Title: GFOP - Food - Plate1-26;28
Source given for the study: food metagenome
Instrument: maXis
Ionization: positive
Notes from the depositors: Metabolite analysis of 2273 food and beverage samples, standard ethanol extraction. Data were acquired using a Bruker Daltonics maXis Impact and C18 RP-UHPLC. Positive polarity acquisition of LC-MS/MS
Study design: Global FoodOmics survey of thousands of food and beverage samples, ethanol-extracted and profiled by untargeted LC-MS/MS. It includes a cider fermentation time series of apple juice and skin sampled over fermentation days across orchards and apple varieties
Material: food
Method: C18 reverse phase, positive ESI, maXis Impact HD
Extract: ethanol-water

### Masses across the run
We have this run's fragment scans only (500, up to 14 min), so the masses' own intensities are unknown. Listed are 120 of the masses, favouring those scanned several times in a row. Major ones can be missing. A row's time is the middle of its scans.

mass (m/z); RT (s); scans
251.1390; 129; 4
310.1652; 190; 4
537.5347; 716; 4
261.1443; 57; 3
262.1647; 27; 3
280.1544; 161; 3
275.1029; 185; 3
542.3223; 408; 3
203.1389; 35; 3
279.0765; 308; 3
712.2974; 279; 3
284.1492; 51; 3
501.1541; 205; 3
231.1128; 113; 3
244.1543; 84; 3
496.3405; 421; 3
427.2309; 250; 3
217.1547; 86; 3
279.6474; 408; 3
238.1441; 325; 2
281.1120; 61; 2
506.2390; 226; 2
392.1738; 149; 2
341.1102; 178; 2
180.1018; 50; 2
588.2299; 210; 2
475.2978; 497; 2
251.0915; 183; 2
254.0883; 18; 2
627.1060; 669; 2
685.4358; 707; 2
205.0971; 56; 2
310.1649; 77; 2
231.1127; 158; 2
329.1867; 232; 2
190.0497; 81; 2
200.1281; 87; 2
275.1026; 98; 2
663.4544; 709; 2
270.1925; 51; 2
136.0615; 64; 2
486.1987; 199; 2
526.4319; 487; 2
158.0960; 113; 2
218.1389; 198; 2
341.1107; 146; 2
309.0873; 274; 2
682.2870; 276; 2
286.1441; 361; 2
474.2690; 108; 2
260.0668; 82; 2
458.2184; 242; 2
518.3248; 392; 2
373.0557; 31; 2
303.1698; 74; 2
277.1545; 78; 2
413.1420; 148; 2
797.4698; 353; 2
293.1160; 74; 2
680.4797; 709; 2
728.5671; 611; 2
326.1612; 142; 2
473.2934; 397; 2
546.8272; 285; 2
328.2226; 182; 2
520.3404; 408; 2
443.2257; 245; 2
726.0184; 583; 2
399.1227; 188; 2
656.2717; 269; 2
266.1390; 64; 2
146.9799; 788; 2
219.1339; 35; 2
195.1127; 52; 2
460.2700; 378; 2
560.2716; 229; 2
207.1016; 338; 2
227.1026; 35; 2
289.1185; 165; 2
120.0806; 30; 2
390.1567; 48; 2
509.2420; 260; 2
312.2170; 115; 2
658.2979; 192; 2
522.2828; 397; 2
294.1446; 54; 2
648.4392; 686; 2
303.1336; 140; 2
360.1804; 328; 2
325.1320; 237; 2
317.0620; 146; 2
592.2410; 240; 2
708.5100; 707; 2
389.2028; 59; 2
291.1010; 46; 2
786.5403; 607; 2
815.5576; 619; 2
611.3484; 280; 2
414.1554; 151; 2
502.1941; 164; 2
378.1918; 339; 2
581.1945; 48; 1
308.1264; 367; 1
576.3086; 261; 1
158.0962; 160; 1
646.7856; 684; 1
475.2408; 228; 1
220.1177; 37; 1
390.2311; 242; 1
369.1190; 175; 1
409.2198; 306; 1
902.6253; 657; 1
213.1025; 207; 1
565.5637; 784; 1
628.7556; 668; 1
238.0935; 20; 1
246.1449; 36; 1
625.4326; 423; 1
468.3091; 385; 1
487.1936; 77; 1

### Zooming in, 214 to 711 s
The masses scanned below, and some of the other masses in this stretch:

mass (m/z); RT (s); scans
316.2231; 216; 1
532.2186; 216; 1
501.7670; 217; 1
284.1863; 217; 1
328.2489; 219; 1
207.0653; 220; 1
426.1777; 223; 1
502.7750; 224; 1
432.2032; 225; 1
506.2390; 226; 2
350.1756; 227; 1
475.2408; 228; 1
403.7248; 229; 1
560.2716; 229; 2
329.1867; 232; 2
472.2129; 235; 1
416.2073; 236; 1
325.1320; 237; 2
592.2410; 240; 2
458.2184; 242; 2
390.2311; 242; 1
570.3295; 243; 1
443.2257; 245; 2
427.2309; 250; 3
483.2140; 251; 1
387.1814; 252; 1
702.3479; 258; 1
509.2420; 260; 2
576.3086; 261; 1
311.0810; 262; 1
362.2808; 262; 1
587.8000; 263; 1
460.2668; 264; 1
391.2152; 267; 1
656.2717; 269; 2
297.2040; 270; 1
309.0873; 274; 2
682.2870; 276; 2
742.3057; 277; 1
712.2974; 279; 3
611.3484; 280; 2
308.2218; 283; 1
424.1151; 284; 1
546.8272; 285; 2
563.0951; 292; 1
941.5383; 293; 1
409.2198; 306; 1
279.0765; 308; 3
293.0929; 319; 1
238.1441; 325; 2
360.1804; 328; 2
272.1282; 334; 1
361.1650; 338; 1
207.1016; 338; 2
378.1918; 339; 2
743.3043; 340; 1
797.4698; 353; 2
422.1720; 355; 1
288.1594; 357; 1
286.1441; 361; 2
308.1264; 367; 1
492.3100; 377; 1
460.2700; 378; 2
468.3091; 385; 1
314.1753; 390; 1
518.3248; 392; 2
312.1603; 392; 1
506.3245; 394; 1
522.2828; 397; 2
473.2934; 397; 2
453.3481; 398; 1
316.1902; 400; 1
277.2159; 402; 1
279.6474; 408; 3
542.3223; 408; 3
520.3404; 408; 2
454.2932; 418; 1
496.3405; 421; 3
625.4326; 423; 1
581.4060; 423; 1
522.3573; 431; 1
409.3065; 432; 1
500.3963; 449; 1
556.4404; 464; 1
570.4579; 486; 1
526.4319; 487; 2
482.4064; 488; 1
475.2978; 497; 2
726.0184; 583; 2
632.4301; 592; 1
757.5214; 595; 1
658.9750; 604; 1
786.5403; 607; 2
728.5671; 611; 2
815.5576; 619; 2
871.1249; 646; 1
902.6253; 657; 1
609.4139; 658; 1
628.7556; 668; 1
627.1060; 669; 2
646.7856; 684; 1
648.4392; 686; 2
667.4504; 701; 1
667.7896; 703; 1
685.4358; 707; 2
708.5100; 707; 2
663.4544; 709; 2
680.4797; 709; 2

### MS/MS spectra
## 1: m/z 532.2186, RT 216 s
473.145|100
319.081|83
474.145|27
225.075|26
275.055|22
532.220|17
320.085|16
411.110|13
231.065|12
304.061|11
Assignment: Likely formula C27H34NO10 ([M]+, ion C27H34NO10+). Confidence 0.80.
Possible structures for C27H34NO10 [M]+ (probability): COc1cc(C2c3c(cc(OC)c(O)c3OC)C=C(C(=O)O)C2C(=O)OCC[N+](C)(C)C)cc(OC)c1O (in silico): 12%; none of these: 88%
Annotated peaks: m/z 532.220 precursor; m/z 473.145 C24H25O10+ (loss of C3H9N); m/z 319.081 C16H15O7+; m/z 275.055 C14H11O6+; m/z 231.065 C13H11O4+; m/z 225.075 C11H13O5+

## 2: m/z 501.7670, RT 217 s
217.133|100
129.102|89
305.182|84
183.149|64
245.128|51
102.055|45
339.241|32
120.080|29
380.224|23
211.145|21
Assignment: Small ions: 129.102 C6H13N2O+, 120.080 C8H10N+, 102.055 C4H8NO2+. Possible markers: 120.080 (phenylalanine immonium). Formula: undetermined. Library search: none.

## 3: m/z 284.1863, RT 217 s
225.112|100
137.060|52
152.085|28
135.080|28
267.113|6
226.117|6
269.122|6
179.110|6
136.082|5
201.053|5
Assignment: Ion formula probably C15H26NO4+. This scan alone may not settle the call. Confidence 0.81.
Annotated peaks: m/z 225.112 C12H17O4+ (loss of C3H9N); m/z 137.060 C8H9O2+ (loss of C7H17NO2); m/z 135.080 C9H11O+ (loss of C6H15NO3)

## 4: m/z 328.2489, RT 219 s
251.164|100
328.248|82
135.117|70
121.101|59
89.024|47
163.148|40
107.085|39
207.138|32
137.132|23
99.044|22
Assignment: Ion formula probably C18H34NO4+. Confidence 0.87.
Annotated peaks: m/z 328.248 precursor; m/z 251.164 C15H23O3+; m/z 163.148 C12H19+ (loss of C6H15NO4); m/z 137.132 C10H17+ (loss of C8H17NO4); m/z 135.117 C10H15+ (loss of C8H19NO4); m/z 121.101 C9H13+; m/z 107.085 C8H11+; m/z 99.044 C5H7O2+; m/z 89.024 C3H5O3+

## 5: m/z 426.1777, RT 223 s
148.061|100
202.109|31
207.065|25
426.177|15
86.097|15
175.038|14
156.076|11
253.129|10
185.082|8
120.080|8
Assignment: Small ions: 156.076 C6H10N3O2+, 86.097 C5H12N+. Formula: undetermined. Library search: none.

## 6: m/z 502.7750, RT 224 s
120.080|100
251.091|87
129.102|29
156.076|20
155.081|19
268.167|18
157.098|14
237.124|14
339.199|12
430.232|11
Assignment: Small ions: 157.098 C7H13N2O2+, 155.081 C7H11N2O2+, 129.102 C6H13N2O+, 120.080 C8H10N+. Possible markers: 120.080 (phenylalanine immonium). Formula: undetermined. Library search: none.

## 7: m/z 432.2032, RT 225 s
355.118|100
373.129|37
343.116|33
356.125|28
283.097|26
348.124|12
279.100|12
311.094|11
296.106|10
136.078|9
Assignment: Losses from the precursor: C3H9N to 373.129. Formula: undetermined. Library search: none.

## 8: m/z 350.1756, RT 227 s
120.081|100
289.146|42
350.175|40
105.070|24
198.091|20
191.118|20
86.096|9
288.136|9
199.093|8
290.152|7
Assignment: Small ions: 120.081 C8H10N+, 105.070 C8H9+, 86.096 C5H12N+. Possible markers: 120.081 (phenylalanine immonium). Formula: undetermined. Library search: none.

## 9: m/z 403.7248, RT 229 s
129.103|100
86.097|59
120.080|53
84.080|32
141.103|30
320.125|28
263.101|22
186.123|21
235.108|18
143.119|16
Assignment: Small ions: 129.103 C6H13N2O+, 120.080 C8H10N+, 86.097 C5H12N+. Possible markers: 120.080 (phenylalanine immonium), 86.097 (leucine or isoleucine immonium). Formula: undetermined. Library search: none.

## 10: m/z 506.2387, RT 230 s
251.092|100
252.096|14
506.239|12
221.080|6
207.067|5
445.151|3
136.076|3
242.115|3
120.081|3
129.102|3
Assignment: Ion formula probably C26H36NO9+. Confidence 0.53.
Annotated peaks: m/z 506.239 precursor; m/z 251.092 C13H15O5+

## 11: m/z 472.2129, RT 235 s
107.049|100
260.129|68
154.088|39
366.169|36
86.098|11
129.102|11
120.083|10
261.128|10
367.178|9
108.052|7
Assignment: Small ions: 129.102 C6H13N2O+, 107.049 C7H7O+. Formula: undetermined. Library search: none.

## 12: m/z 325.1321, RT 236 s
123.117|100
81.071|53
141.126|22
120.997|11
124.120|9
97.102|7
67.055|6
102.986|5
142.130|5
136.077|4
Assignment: Small ions: 123.117 C9H15+, 81.071 C6H9+, 67.055 C5H7+. Formula: undetermined. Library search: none.

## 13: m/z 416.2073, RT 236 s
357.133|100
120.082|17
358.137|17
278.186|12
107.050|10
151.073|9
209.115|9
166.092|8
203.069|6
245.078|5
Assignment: Losses from the precursor: C3H9N to 357.133. Small ions: 107.050 C7H7O+. Formula: undetermined. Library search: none.

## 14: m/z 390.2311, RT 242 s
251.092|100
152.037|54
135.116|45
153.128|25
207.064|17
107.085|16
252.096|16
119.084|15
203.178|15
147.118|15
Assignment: Small ions: 153.128 C10H17O+, 107.085 C8H11+. Formula: undetermined. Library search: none.

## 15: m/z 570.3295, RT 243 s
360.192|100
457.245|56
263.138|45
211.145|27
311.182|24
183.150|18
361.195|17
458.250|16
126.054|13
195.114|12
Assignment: Likely formula C30H43N5O6 ([M+H]+, ion C30H44N5O6+). Confidence 0.85.
Annotated peaks: m/z 457.245 C24H33N4O5+ (loss of C6H11NO); m/z 360.192 C19H26N3O4+; m/z 263.138 C14H19N2O3+; m/z 211.145 C11H19N2O2+; m/z 183.150 C10H19N2O+; m/z 126.054 C4H6N4O+•

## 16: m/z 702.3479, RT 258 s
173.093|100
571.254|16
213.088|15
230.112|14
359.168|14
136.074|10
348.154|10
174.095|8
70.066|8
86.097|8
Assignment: Small ions: 86.097 C5H12N+. Formula: undetermined. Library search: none.

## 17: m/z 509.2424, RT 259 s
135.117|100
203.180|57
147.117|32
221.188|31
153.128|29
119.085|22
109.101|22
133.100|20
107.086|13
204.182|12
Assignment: Small ions: 153.128 C10H17O+, 147.117 C11H15+, 135.117 C10H15+, 119.085 C9H11+, 109.101 C8H13+. Formula: undetermined. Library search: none.

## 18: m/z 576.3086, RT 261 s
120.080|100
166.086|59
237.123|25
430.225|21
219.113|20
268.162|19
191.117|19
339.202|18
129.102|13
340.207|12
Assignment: Small ions: 120.080 C8H10N+. Possible markers: 120.080 (phenylalanine immonium). Formula: undetermined. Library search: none.

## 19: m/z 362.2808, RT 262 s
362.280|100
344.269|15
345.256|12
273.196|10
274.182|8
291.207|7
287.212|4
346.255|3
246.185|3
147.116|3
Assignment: Losses from the precursor: H2O to 344.269. Formula: undetermined. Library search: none.

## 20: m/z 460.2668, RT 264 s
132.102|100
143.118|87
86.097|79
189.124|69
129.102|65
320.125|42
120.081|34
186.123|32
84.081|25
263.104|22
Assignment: Small ions: 143.118 C7H15N2O+, 132.102 C6H14NO2+, 129.102 C6H13N2O+, 120.081 C8H10N+, 86.097 C5H12N+, 84.081 C5H10N+. Possible markers: 120.081 (phenylalanine immonium), 86.097 (leucine or isoleucine immonium), 84.081 (lysine or pipecolate immonium). Formula: undetermined. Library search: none.

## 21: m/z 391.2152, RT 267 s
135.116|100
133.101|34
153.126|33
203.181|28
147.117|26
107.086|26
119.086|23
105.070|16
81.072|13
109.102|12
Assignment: Small ions: 147.117 C11H15+, 135.116 C10H15+, 133.101 C10H13+, 119.086 C9H11+, 107.086 C8H11+, 105.070 C8H9+. Formula: undetermined. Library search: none.

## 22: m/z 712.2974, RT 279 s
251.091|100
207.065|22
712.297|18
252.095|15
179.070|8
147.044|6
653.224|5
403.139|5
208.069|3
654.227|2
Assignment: Formula: undetermined. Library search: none.

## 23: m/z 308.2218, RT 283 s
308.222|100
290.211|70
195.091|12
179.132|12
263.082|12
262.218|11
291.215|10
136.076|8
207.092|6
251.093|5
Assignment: Likely formula C18H29NO3 ([M+H]+, ion C18H30NO3+). Confidence 0.96.
Possible structures for C18H29NO3 [M+H]+ (probability): CCCCCc1nc(CCCCCCCC(=O)O)ccc1O (in silico): 7%; 1-hydroxy-12-(5-hydroxy-6-methylpyridin-2-yl)dodecan-6-one, Cc1nc(CCCCCCC(=O)CCCCCO)ccc1O: 4%; none of these: 89%
Annotated peaks: m/z 308.222 precursor; m/z 290.211 C18H28NO2+ (loss of H2O); m/z 262.218 C17H28NO+ (loss of CH2O2); m/z 136.076 C8H10NO+ (loss of C10H20O2)

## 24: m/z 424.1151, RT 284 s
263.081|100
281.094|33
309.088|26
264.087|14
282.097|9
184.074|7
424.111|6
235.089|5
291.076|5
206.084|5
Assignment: Likely formula C21H17N3O7 ([M+H]+, ion C21H18N3O7+). Confidence 0.85.
Possible structures for C21H17N3O7 [M+H]+ (probability): O=C(O)CC(NC(=O)c1cc2c([nH]c3ccccc32)c(-c2ccc(CO)o2)n1)C(=O)O (in silico): 17%; none of these: 83%
Annotated peaks: m/z 424.111 precursor; m/z 309.088 C17H13N2O4+ (loss of C4H5NO3); m/z 291.076 C17H11N2O3+ (loss of C4H7NO4); m/z 281.094 C19H11N3+•; m/z 263.081 C16H11N2O2+ (loss of C5H7NO5)

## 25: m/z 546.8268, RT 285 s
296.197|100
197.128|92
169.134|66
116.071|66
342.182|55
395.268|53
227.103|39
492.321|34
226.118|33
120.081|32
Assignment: Small ions: 169.134 C9H17N2O+, 120.081 C8H10N+, 116.071 C5H10NO2+. Possible markers: 120.081 (phenylalanine immonium). Formula: undetermined. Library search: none.

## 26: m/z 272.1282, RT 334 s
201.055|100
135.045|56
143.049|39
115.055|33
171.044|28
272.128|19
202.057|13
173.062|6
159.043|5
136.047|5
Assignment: Neutral formula C16H17NO3 ([M+H]+); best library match Piperyline, SMILES O=C(C=CC=Cc1ccc2c(c1)OCO2)N1CCCC1.
Annotated peaks: m/z 272.128 precursor; m/z 201.055 C12H9O3+ (piece *C(=O)C=CC=Cc1ccc2c(c1)OCO2); m/z 171.044 C11H7O2+ (loss of C5H11NO); m/z 159.043 C10H7O2+ (loss of C6H11NO); m/z 143.049 C10H7O+ (loss of C6H11NO2); m/z 135.045 C8H7O2+ (loss of C8H11NO); m/z 115.055 C9H7+ (loss of C7H11NO3)

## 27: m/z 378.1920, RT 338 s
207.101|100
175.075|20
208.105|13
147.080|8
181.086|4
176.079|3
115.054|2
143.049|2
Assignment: Likely formula C20H24O6 ([M+NH4]+, ion C20H28NO6+). Confidence 0.76.
Possible structures for C20H24O6 [M+NH4]+ (probability): COc1cc(C2CC(C)c3cc(OC)c(O)c(OC)c32)cc(OC)c1O: 18%; COc1cc(C=CC(C)c2cc(OC)c(O)c(OC)c2)cc(OC)c1O: 9%; COc1cc(C2CCCc3cc(OC)c(O)c(OC)c32)cc(OC)c1O (in silico): 3%; none of these: 70%
Annotated peaks: m/z 207.101 C12H15O3+ (loss of C8H13NO3); m/z 175.075 C11H11O2+; m/z 147.080 C10H11O+

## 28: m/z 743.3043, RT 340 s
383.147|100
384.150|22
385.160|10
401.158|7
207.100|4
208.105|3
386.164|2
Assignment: Elutes with scan 27, and together they fit one molecule, C20H24O6, as [M+NH4]+ there and [2M+Na]+ here. So this ion is probably C40H48NaO12+.
Annotated peaks: m/z 385.160 C20H26NaO6+; m/z 383.147 C20H24NaO6+

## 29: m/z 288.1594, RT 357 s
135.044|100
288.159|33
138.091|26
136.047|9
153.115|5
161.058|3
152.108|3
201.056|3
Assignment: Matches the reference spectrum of Piperanine. Formula C17H21NO3, ion [M+H]+, structure O=C(C=CCCc1ccc2c(c1)OCO2)N1CCCCC1.
Annotated peaks: m/z 288.159 precursor; m/z 152.108 C9H14NO+ (piece *CC=CC(=O)N1CCCCC1); m/z 138.091 C8H12NO+ (piece *C=CC(=O)N1CCCCC1); m/z 135.044 C8H7O2+ methylenedioxybenzyl or methoxybenzoyl

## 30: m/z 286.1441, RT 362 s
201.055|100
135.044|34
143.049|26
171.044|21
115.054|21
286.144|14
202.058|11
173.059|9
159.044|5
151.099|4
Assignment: Piperine, C17H19NO3, [M+H]+, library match (level 2). SMILES O=C(C=CC=Cc1ccc2c(c1)OCO2)N1CCCCC1.
Annotated peaks: m/z 286.144 precursor; m/z 201.055 C12H9O3+ (piece *C(=O)C=CC=Cc1ccc2c(c1)OCO2); m/z 173.059 C11H9O2+ (piece *C=CC=Cc1ccc2c(c1)OCO2); m/z 171.044 C11H7O2+ (loss of C6H13NO); m/z 159.044 C10H7O2+ (loss of C7H13NO); m/z 143.049 C10H7O+ (loss of C7H13NO2); m/z 135.044 C8H7O2+ (loss of C9H13NO); m/z 115.054 C9H7+ (loss of C8H13NO3)

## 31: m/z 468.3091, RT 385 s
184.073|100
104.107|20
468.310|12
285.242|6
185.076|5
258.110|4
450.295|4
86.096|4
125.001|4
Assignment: [M+H]+ of LPC 14:0, C22H46NO7P (rule-based lipid annotation).
Annotated peaks: m/z 468.310 precursor; m/z 285.242 C17H33O3+ (loss of C5H14NO4P); m/z 258.110 C8H21NO6P+; m/z 184.073 C5H15NO4P+; m/z 104.107 C5H14NO+; m/z 86.096 C5H12N+

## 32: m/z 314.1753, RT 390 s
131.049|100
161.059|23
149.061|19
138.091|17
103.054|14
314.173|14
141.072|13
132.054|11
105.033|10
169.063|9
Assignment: The ion is C19H24NO3+. Confidence 1.00.
Annotated peaks: m/z 314.173 precursor; m/z 161.059 C10H9O2+ (loss of C9H15NO); m/z 138.091 C8H12NO+ (loss of C11H12O2); m/z 131.049 C9H7O+ (loss of C10H17NO2); m/z 105.033 C7H5O+; m/z 103.054 C8H7+

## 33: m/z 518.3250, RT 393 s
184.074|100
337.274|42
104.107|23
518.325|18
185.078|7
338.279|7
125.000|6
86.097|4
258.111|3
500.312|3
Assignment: lysophosphatidylcholine; LPC 18:3; C26H48NO7P; [M+H]+.
Annotated peaks: m/z 518.325 precursor; m/z 337.274 C21H37O3+ (loss of C5H12NO4P); m/z 184.074 C5H15NO4P+; m/z 125.000 C2H6O4P+; m/z 104.107 C5H14NO+; m/z 86.097 C5H12N+

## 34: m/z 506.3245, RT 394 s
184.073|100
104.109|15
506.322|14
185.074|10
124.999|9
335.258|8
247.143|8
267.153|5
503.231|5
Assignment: A weak lead: LPE 20:2, C25H48NO7P, [M+H]+. This scan alone may not settle the call. Confidence 0.54.
Annotated peaks: m/z 506.322 precursor; m/z 335.258 C21H35O3+; m/z 184.073 C5H15NO4P+

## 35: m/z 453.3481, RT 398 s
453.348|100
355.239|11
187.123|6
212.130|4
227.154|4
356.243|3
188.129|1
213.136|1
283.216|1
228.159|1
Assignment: Formula candidates: C29H45N2O2+, score 0.43. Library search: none.

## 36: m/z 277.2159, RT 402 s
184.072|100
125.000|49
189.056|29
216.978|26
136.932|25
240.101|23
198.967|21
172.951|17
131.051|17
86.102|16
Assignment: Formula: undetermined. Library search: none.

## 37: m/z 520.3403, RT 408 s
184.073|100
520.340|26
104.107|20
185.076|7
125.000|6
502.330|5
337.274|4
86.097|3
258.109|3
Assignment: lysophosphatidylcholine; LPC 18:2; C26H50NO7P; [M+H]+.
Annotated peaks: m/z 520.340 precursor; m/z 502.330 C26H49NO6P+ (loss of H2O); m/z 184.073 C5H15NO4P+; m/z 125.000 C2H6O4P+; m/z 104.107 C5H14NO+

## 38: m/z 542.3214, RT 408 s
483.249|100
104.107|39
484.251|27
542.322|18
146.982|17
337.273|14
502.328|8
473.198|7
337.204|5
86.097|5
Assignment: Elutes with scan 37, and together they fit one molecule, C26H50NO7P, as [M+H]+ there and [M+Na]+ here. The ion is then C26H50NNaO7P+.
Annotated peaks: m/z 483.249 C23H41NaO7P+ (loss of C3H9N); m/z 337.273 C21H37O3+; m/z 146.982 C2H5NaO4P+; m/z 104.107 C5H14NO+; m/z 86.097 C5H12N+

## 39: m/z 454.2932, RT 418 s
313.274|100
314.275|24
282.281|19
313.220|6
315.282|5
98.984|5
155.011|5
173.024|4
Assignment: Fragments are those of a lysophosphatidylethanolamine. Mass fits LPE 16:0, C21H44NO7P, as [M+H]+.
Annotated peaks: m/z 313.274 C19H37O3+ (loss of C2H8NO4P); m/z 155.011 C3H8O5P+; m/z 98.984 H4O4P+

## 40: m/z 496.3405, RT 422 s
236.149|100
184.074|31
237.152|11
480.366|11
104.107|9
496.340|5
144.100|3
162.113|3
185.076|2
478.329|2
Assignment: Fragments are those of a lysophosphatidylcholine. Mass fits LPC 16:0, C24H50NO7P, as [M+H]+.
Annotated peaks: m/z 496.340 precursor; m/z 184.074 C5H15NO4P+; m/z 104.107 C5H14NO+

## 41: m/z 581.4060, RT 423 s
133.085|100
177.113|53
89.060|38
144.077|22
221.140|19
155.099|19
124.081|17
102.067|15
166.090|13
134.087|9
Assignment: Small ions: 89.060 C4H9O2+. Possible markers: 89.060 (polyethylene glycol unit). Formula: undetermined. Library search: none.

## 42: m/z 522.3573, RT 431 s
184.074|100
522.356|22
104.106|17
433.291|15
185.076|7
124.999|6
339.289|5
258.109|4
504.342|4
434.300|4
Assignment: Level 3: LPC 18:1 | C26H52NO7P | [M+H]+.
Annotated peaks: m/z 522.356 precursor; m/z 339.289 C21H39O3+ (loss of C5H14NO4P); m/z 258.109 C8H21NO6P+; m/z 184.074 C5H15NO4P+; m/z 124.999 C2H6O4P+; m/z 104.106 C5H14NO+

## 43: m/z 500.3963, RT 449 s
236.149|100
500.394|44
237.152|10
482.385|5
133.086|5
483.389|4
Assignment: Formula candidates: C28H54NO6+, score 0.64. If right, neutral C28H53NO6, [M+H]+. If C28H54NO6+: fragment formulas: 482.385 C28H52NO5+, 236.149 C10H22NO5+. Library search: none.

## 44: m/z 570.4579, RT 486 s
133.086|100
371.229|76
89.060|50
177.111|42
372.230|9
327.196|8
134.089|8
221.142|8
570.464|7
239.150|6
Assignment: Likely formula C29H60O9 ([M+NH4]+, ion C29H64NO9+). Confidence 0.94. Likely class: Organooxygen compounds.
Possible structures for C29H60O9 [M+NH4]+ (probability): CCCCCCCCCCCC(C)OCCOCCOCCOCCOCCOCCOCCOCCO: 26%; CCCCCCCCCCCCCOCCOCCOCCOCCOCCOCCOCCOCCO: 14%; CCCCCCCCCCC(CC)OCCOCCOCCOCCOCCOCCOCCOCCO (in silico): 4%; CCCCCCC(CCCCCC)OCCOCCOCCOCCOCCOCCOCCOCCO (in silico): 3%; none of these: 53%
Annotated peaks: m/z 239.150 C10H23O6+; m/z 133.086 C6H13O3+; m/z 89.060 C4H9O2+

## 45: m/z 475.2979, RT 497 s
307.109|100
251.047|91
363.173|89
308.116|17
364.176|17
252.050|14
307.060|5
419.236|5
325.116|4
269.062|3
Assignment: Likely formula C28H43O4P ([M+H]+, ion C28H44O4P+). Confidence 0.90.
Annotated peaks: m/z 419.236 C24H36O4P+ (loss of C4H8); m/z 363.173 C20H28O4P+ (loss of C8H16); m/z 307.109 C16H20O4P+ (loss of C12H24); m/z 251.047 C12H12O4P+

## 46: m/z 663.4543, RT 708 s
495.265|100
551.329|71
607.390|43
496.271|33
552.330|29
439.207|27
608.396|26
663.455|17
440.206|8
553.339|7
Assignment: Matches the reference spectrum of Tris(2,4-di-tert-butylphenyl)phosphate. Formula C42H63O4P, ion [M+H]+, structure CC(C)(C)c1ccc(OP(=O)(Oc2ccc(C(C)(C)C)cc2C(C)(C)C)Oc2ccc(C(C)(C)C)cc2C(C)(C)C)c(C(C)(C)C)c1.
Annotated peaks: m/z 663.455 precursor; m/z 607.390 C38H56O4P+ (loss of C4H8); m/z 551.329 C34H48O4P+ (loss of C8H16); m/z 495.265 C30H40O4P+ (loss of C12H24)

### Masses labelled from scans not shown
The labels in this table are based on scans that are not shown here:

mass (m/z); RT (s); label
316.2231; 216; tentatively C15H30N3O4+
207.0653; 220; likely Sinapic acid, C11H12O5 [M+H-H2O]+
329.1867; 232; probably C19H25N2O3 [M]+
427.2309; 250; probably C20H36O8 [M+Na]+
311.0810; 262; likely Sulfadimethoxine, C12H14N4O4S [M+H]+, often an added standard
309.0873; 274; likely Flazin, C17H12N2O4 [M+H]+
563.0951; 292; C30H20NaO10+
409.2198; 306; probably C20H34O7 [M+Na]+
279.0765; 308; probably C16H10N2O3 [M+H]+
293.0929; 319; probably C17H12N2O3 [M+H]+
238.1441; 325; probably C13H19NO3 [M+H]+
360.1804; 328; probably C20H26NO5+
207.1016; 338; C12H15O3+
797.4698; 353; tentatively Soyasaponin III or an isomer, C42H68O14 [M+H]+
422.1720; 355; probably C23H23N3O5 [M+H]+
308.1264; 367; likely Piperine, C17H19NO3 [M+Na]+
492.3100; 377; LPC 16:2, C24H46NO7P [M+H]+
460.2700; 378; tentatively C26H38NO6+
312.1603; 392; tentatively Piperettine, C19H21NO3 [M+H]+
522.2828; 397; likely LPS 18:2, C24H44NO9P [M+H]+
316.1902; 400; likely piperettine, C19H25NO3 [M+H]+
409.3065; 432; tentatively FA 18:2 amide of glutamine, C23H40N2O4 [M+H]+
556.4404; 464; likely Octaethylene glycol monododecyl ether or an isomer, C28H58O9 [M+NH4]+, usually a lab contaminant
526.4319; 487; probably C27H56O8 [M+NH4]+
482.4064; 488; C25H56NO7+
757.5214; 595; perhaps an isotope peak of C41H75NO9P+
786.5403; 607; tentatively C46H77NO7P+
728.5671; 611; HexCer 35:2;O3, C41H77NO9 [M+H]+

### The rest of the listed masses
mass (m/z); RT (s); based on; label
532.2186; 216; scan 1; probably C27H34NO10 [M]+
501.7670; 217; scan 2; unknown
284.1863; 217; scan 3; tentatively C15H26NO4+
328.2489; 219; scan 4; tentatively C18H34NO4+
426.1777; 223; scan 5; unknown
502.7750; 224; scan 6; unknown
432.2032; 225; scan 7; unknown
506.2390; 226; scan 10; tentatively C26H36NO9+
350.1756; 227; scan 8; unknown
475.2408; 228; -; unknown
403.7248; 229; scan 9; unknown
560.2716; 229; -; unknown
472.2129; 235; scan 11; unknown
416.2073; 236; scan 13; unknown
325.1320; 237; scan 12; unknown
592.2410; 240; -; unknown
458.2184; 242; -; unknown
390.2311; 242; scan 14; unknown
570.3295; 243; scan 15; probably C30H43N5O6 [M+H]+
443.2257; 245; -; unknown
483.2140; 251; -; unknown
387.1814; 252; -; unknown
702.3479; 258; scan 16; unknown
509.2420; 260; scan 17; unknown
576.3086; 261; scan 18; unknown
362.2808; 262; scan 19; unknown
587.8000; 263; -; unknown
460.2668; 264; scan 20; unknown
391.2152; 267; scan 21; unknown
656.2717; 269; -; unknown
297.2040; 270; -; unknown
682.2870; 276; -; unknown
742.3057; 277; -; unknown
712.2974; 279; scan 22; unknown
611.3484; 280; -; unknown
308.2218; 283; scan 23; probably C18H29NO3 [M+H]+
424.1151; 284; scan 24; probably C21H17N3O7 [M+H]+
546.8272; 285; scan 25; unknown
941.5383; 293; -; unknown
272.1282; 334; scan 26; putatively Piperyline, C16H17NO3 [M+H]+
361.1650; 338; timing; probably [M+H]+ of the molecule that gives 378.1918 (C20H24O6)
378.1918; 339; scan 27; probably C20H24O6 [M+NH4]+
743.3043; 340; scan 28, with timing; probably [2M+Na]+ of the molecule that gives 378.1918 (C20H24O6)
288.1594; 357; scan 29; putatively Piperanine, C17H21NO3 [M+H]+
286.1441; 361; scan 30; putatively Piperine, C17H19NO3 [M+H]+
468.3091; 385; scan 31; LPC 14:0, C22H46NO7P [M+H]+
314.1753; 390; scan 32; C19H24NO3+
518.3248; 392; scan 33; LPC 18:3, C26H48NO7P [M+H]+
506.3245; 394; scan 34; tentatively LPE 20:2, C25H48NO7P [M+H]+
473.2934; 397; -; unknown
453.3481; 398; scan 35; unknown
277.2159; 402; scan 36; unknown
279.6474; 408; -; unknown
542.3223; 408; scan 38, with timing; probably [M+Na]+ of the molecule that gives 520.3404 (LPC 18:2)
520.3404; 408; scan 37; LPC 18:2, C26H50NO7P [M+H]+
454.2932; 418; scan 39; LPE 16:0, C21H44NO7P [M+H]+
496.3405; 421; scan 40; LPC 16:0, C24H50NO7P [M+H]+
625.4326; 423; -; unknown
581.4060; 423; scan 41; unknown
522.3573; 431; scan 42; LPC 18:1, C26H52NO7P [M+H]+
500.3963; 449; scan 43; unknown
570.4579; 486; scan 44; probably C29H60O9 [M+NH4]+
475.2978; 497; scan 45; probably C28H43O4P [M+H]+
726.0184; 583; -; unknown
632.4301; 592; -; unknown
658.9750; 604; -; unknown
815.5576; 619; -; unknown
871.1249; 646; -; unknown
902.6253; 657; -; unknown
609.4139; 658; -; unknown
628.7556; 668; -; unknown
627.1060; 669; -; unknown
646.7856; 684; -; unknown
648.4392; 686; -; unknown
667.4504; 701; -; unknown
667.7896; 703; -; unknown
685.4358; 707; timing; probably [M+Na]+ of the molecule that gives 663.4544 (putatively Tris(2,4-di-tert-butylphenyl)phosphate), usually a lab contaminant
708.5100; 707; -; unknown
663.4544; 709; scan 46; putatively Tris(2,4-di-tert-butylphenyl)phosphate, C42H63O4P [M+H]+, usually a lab contaminant
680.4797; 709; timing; probably [M+NH4]+ of the molecule that gives 663.4544 (putatively Tris(2,4-di-tert-butylphenyl)phosphate), usually a lab contaminant

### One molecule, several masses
- At 339 s, 3 masses probably come from one molecule, C20H24O6: 378.1918 [M+NH4]+, 361.1650 [M+H]+ and 743.3043 [2M+Na]+.
- At 408 s, 2 masses probably come from one molecule, LPC 18:2 (C26H50NO7P): 520.3404 [M+H]+ and 542.3223 [M+Na]+.
- At 709 s, 3 masses probably come from one molecule, putatively Tris(2,4-di-tert-butylphenyl)phosphate (C42H63O4P), usually a lab contaminant: 663.4544 [M+H]+, 685.4358 [M+Na]+ and 680.4797 [M+NH4]+.